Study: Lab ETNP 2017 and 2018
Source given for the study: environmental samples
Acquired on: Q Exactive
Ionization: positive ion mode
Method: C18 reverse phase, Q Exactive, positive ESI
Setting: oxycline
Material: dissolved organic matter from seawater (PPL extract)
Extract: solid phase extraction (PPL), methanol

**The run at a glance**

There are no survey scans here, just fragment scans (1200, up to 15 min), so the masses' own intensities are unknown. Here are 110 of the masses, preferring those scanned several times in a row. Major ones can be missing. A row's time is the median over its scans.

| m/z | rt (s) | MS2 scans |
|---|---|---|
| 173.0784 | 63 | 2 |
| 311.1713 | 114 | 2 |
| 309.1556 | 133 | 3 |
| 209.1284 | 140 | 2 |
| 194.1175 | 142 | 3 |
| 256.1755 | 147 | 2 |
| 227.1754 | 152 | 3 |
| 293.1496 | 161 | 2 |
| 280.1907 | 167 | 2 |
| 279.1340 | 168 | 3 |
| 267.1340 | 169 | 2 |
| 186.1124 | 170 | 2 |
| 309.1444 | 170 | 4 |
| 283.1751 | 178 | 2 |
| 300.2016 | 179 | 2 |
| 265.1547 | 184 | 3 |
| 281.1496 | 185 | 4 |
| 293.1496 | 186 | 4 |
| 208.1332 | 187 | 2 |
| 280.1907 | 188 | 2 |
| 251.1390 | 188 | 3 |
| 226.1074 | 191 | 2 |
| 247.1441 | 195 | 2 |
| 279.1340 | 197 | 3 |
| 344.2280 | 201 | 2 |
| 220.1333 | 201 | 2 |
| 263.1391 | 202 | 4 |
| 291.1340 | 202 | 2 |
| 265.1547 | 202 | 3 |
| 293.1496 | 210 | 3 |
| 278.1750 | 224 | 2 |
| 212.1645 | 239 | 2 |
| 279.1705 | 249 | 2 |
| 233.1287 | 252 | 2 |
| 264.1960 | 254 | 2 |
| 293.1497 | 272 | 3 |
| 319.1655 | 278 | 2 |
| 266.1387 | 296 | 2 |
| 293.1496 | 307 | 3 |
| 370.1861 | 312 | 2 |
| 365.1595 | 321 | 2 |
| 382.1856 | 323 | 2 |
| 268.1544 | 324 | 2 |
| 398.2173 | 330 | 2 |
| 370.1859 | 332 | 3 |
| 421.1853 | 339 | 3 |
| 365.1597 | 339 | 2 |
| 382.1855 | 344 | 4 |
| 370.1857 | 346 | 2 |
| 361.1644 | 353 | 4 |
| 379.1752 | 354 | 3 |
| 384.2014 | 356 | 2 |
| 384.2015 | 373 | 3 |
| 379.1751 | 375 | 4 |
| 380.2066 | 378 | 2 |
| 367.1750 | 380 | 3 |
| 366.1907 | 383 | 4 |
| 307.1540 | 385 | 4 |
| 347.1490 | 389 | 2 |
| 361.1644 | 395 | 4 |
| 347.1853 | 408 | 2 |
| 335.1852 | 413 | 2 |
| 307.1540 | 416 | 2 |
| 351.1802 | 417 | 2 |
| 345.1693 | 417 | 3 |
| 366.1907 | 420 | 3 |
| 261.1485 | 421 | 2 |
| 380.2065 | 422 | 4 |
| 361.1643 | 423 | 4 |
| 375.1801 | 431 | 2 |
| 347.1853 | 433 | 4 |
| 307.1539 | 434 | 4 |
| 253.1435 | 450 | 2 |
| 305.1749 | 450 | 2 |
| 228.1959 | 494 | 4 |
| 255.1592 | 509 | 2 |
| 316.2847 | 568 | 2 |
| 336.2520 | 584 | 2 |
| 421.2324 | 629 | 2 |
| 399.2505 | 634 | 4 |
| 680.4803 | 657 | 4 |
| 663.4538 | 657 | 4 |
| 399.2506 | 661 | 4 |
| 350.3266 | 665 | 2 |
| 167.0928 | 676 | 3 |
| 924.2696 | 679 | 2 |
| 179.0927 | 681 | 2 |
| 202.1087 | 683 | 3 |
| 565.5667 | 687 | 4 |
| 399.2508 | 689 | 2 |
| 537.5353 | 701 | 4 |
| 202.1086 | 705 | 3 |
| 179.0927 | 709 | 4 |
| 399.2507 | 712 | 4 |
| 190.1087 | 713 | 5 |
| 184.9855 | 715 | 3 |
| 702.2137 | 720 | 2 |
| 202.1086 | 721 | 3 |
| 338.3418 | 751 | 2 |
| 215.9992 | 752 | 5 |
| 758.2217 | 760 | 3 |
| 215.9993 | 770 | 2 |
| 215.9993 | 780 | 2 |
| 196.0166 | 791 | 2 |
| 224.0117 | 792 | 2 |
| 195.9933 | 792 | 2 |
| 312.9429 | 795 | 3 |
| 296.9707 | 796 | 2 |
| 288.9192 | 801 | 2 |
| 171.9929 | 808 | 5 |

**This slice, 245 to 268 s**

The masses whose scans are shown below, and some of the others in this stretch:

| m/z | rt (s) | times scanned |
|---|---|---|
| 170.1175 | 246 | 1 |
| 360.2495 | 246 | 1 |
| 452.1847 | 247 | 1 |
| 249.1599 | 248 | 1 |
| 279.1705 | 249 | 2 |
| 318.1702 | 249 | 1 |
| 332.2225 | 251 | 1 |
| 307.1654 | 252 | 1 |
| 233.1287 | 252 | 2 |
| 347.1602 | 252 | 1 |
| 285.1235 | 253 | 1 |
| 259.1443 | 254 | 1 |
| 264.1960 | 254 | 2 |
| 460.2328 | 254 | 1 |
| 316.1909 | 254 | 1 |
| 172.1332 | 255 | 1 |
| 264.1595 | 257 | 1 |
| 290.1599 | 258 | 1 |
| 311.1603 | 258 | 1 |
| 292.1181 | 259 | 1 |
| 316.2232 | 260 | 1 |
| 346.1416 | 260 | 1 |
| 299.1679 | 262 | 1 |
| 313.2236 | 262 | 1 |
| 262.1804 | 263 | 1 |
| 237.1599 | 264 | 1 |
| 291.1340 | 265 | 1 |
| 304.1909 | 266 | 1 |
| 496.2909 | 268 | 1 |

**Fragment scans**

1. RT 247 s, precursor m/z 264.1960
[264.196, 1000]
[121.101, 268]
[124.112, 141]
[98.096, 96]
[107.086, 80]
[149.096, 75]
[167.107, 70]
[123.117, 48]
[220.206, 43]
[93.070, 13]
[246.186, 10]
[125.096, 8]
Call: Fragment formulas: 124.112 C8H14N+, 121.101 C9H13+, 98.096 C6H12N+. Composition C16H26NO2+; not identified further. (p = 1.00)

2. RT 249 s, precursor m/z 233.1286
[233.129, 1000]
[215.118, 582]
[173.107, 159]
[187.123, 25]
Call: Composition C13H17N2O2+; not identified further. (p = 1.00)

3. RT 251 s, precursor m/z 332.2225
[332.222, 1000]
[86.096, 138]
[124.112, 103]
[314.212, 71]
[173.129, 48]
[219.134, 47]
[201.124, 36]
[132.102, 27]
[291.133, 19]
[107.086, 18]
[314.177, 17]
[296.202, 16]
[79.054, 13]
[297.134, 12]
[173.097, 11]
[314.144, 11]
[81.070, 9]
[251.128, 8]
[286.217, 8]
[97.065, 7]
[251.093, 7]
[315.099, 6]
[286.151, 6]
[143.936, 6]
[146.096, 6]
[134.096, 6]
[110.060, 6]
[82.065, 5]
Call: Precursor loses H2O to 314.212, 2 H2O to 296.202. Composition C20H30NO3+; not identified further. A better scan would help confirm this. (p = 0.92)

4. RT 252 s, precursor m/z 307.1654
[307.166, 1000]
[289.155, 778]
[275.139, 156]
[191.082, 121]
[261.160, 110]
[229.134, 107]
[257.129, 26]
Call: Likely formula C16H22N2O4 ([M+H]+, ion C16H23N2O4+). (p = 0.91)

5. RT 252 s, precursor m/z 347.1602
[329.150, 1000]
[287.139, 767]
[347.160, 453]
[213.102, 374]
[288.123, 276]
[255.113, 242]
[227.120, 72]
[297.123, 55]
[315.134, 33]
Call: Fragments: 329.150 C18H21N2O4+, 288.123 C16H18NO4+, 287.139 C16H19N2O3+, 213.102 C13H13N2O+. Composition C18H23N2O5+; not identified further. (p = 0.92).
Chance of each structure for C18H22N2O5 [M+H]+:
- COC(=O)CCc1c[nH]c(C=C2NC(=O)C(CCC(=O)O)=C2C)c1C (in silico), p=0.11
- none of these, p=0.89

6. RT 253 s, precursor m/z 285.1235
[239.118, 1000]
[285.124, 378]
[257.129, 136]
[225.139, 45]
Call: Fragments: 257.129 C15H17N2O2+, 239.118 C15H15N2O+. Likely formula C16H16N2O3 ([M+H]+, ion C16H17N2O3+). (p = 0.73)

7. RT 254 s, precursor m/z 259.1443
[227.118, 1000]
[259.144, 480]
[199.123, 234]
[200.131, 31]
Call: Precursor loses CH4O to 227.118, C2H4O2 to 199.123. Assigned product ions: 227.118 C14H15N2O+, 199.123 C13H15N2+. Likely formula C15H18N2O2 ([M+H]+, ion C15H19N2O2+). (p = 0.85)

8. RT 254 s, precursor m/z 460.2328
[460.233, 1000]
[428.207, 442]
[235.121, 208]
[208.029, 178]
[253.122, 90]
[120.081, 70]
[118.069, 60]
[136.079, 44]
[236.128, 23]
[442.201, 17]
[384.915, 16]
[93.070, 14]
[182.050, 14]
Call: Precursor loses CH4O to 428.207. By mass alone: 120.081 C8H10N+. Possible markers: 120.081 (phenylalanine immonium). No formula scored well. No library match.

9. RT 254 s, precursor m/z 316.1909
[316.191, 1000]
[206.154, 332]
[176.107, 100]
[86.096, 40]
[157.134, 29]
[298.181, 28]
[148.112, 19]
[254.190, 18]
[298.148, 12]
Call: Fragment formulas: 298.181 C19H24NO2+, 254.190 C18H24N+, 206.154 C13H20NO+, 176.107 C11H14NO+, 148.112 C10H14N+, 86.096 C5H12N+. Best ion formula, uncertain: C19H26NO3+. (p = 0.56)

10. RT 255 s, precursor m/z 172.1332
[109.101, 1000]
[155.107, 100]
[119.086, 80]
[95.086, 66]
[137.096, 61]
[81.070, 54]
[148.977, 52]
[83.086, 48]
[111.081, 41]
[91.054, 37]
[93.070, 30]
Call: Fragments: 155.107 C9H15O2+, 119.086 C9H11+, 109.101 C8H13+, 95.086 C7H11+. Likely formula C9H14O2 ([M+NH4]+, ion C9H18NO2+). (p = 0.83)

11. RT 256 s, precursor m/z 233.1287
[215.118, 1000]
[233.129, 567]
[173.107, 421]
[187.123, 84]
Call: Fragments: 215.118 C13H15N2O+, 187.123 C12H15N2+, 173.107 C11H13N2+. Composition C13H17N2O2+; not identified further. (p = 1.00)

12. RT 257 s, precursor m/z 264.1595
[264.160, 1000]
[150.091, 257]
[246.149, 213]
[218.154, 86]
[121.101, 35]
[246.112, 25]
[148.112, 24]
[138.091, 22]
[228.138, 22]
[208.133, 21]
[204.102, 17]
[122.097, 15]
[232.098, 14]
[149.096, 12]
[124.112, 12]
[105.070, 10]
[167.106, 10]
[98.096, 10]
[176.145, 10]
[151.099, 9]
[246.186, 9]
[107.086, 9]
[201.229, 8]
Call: Peaks explained: 246.149 C15H20NO2+, 218.154 C14H20NO+, 150.091 C9H12NO+. Likely formula C15H21NO3 ([M+H]+, ion C15H22NO3+). (p = 0.86).
Chance of each structure for C15H21NO3 [M+H]+:
- Huperzine R, CC1CC(=O)N2CCCC3=C(C1)C(=O)OC3CCC2, p=0.30
- none of these, p=0.70

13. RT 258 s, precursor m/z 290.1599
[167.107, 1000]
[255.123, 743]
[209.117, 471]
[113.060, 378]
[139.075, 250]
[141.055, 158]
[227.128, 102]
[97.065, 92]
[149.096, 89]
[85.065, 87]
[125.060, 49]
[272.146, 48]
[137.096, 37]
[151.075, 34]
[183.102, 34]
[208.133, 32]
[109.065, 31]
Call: Peaks explained: 255.123 C13H19O5+, 209.117 C12H17O3+, 167.107 C10H15O2+, 141.055 C7H9O3+, 139.075 C8H11O2+, 113.060 C6H9O2+. Likely formula C13H20O6 ([M+NH4]+, ion C13H24NO6+). (p = 0.99)

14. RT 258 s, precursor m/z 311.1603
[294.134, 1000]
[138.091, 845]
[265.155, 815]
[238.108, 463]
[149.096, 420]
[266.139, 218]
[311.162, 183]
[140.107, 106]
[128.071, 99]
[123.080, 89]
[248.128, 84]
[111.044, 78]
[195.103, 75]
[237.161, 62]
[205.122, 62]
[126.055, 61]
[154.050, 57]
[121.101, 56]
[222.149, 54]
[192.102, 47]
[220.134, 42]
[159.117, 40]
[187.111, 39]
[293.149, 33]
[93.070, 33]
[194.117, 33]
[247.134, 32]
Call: Composition C15H23N2O5+; not identified further. (p = 0.99)

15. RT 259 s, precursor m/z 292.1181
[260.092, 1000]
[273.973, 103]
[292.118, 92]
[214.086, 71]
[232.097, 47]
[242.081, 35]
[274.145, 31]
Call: Fragments: 260.092 C14H14NO4+, 232.097 C13H14NO3+, 214.086 C13H12NO2+. Likely formula C15H17NO5 ([M+H]+, ion C15H18NO5+). (p = 0.79)

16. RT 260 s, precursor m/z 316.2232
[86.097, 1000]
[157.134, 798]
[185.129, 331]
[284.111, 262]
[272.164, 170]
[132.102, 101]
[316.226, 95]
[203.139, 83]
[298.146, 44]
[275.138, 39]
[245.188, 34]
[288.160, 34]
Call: Likely formula C15H29N3O4 ([M+H]+, ion C15H30N3O4+). (p = 0.97).
Chance of each structure for C15H29N3O4 [M+H]+:
- Leu-Ala-Leu, CC(C)CC(N)C(=O)NC(C)C(=O)NC(CC(C)C)C(=O)O, p=0.13
- none of these, p=0.87

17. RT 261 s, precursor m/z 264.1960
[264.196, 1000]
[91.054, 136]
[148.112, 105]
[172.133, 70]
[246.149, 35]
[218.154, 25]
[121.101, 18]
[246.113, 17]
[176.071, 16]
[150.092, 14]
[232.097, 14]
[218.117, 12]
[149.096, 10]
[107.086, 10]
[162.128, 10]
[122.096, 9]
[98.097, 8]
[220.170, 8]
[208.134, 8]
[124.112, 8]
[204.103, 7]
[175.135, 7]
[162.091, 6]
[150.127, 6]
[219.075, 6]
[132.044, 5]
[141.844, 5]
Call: Composition C16H26NO2+; not identified further. (p = 0.97)

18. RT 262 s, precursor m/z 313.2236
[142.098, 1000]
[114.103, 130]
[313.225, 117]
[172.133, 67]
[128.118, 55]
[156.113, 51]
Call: Best ion formula, uncertain: C15H29N4O3+. (p = 0.65)

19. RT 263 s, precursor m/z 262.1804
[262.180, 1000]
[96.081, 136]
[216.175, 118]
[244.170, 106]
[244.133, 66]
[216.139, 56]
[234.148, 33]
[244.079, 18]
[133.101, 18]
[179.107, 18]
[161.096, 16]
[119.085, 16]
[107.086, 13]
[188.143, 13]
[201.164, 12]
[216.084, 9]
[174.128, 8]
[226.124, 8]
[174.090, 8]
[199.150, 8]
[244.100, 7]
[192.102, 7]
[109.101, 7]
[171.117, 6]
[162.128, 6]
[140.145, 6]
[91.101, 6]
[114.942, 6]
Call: Composition C16H24NO2+; not identified further. (p = 1.00)

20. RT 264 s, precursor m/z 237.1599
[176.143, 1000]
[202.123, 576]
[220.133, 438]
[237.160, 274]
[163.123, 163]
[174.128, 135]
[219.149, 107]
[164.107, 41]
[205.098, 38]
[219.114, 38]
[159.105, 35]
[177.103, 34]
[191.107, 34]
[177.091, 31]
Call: Assigned product ions: 220.133 C13H18NO2+, 202.123 C13H16NO+, 176.143 C12H18N+. Composition C13H21N2O2+; not identified further. (p = 0.97)

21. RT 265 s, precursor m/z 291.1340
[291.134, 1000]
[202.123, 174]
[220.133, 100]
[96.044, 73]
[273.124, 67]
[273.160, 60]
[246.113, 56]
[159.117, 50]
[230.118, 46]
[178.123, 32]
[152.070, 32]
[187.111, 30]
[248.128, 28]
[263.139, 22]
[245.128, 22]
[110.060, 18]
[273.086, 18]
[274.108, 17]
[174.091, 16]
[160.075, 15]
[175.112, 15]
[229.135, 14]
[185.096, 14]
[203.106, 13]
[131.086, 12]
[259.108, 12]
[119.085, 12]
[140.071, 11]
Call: Likely formula C15H18N2O4 ([M+H]+, ion C15H19N2O4+). (p = 0.83)

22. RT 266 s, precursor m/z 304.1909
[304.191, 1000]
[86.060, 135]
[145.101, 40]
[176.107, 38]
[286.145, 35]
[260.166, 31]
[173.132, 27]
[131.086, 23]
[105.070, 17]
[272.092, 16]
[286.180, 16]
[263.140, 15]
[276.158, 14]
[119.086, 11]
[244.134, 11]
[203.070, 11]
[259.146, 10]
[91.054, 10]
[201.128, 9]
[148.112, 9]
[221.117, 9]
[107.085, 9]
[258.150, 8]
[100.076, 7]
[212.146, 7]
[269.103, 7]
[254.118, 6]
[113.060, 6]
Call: Best ion formula, uncertain: C18H26NO3+. (p = 0.84)

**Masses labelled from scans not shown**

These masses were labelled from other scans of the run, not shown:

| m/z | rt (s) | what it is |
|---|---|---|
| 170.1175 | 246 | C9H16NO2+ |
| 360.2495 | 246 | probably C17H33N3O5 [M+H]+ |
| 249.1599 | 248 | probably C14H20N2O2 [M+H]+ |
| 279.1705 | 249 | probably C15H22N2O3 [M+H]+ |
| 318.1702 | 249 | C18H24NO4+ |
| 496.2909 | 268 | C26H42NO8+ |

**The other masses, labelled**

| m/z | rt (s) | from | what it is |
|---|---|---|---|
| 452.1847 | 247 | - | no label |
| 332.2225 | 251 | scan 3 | probably C20H30NO3+ |
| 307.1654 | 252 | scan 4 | probably C16H22N2O4 [M+H]+ |
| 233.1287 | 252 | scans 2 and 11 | C13H17N2O2+ |
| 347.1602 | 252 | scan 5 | C18H23N2O5+ |
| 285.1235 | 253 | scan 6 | probably C16H16N2O3 [M+H]+ |
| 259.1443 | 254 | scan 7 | probably C15H18N2O2 [M+H]+ |
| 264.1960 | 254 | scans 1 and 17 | C16H26NO2+ |
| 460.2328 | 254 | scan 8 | no label |
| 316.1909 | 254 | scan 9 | tentatively C19H26NO3+ |
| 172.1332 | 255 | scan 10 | probably C9H14O2 [M+NH4]+ |
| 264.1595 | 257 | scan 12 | probably C15H21NO3 [M+H]+ |
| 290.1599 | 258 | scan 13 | probably C13H20O6 [M+NH4]+ |
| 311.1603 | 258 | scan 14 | C15H23N2O5+ |
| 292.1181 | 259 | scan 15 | probably C15H17NO5 [M+H]+ |
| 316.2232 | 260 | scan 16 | probably C15H29N3O4 [M+H]+ |
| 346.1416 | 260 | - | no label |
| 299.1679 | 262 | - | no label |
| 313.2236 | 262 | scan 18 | tentatively C15H29N4O3+ |
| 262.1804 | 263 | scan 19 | C16H24NO2+ |
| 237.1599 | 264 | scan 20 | C13H21N2O2+ |
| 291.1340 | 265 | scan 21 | probably C15H18N2O4 [M+H]+ |
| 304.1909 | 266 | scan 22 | tentatively C18H26NO3+ |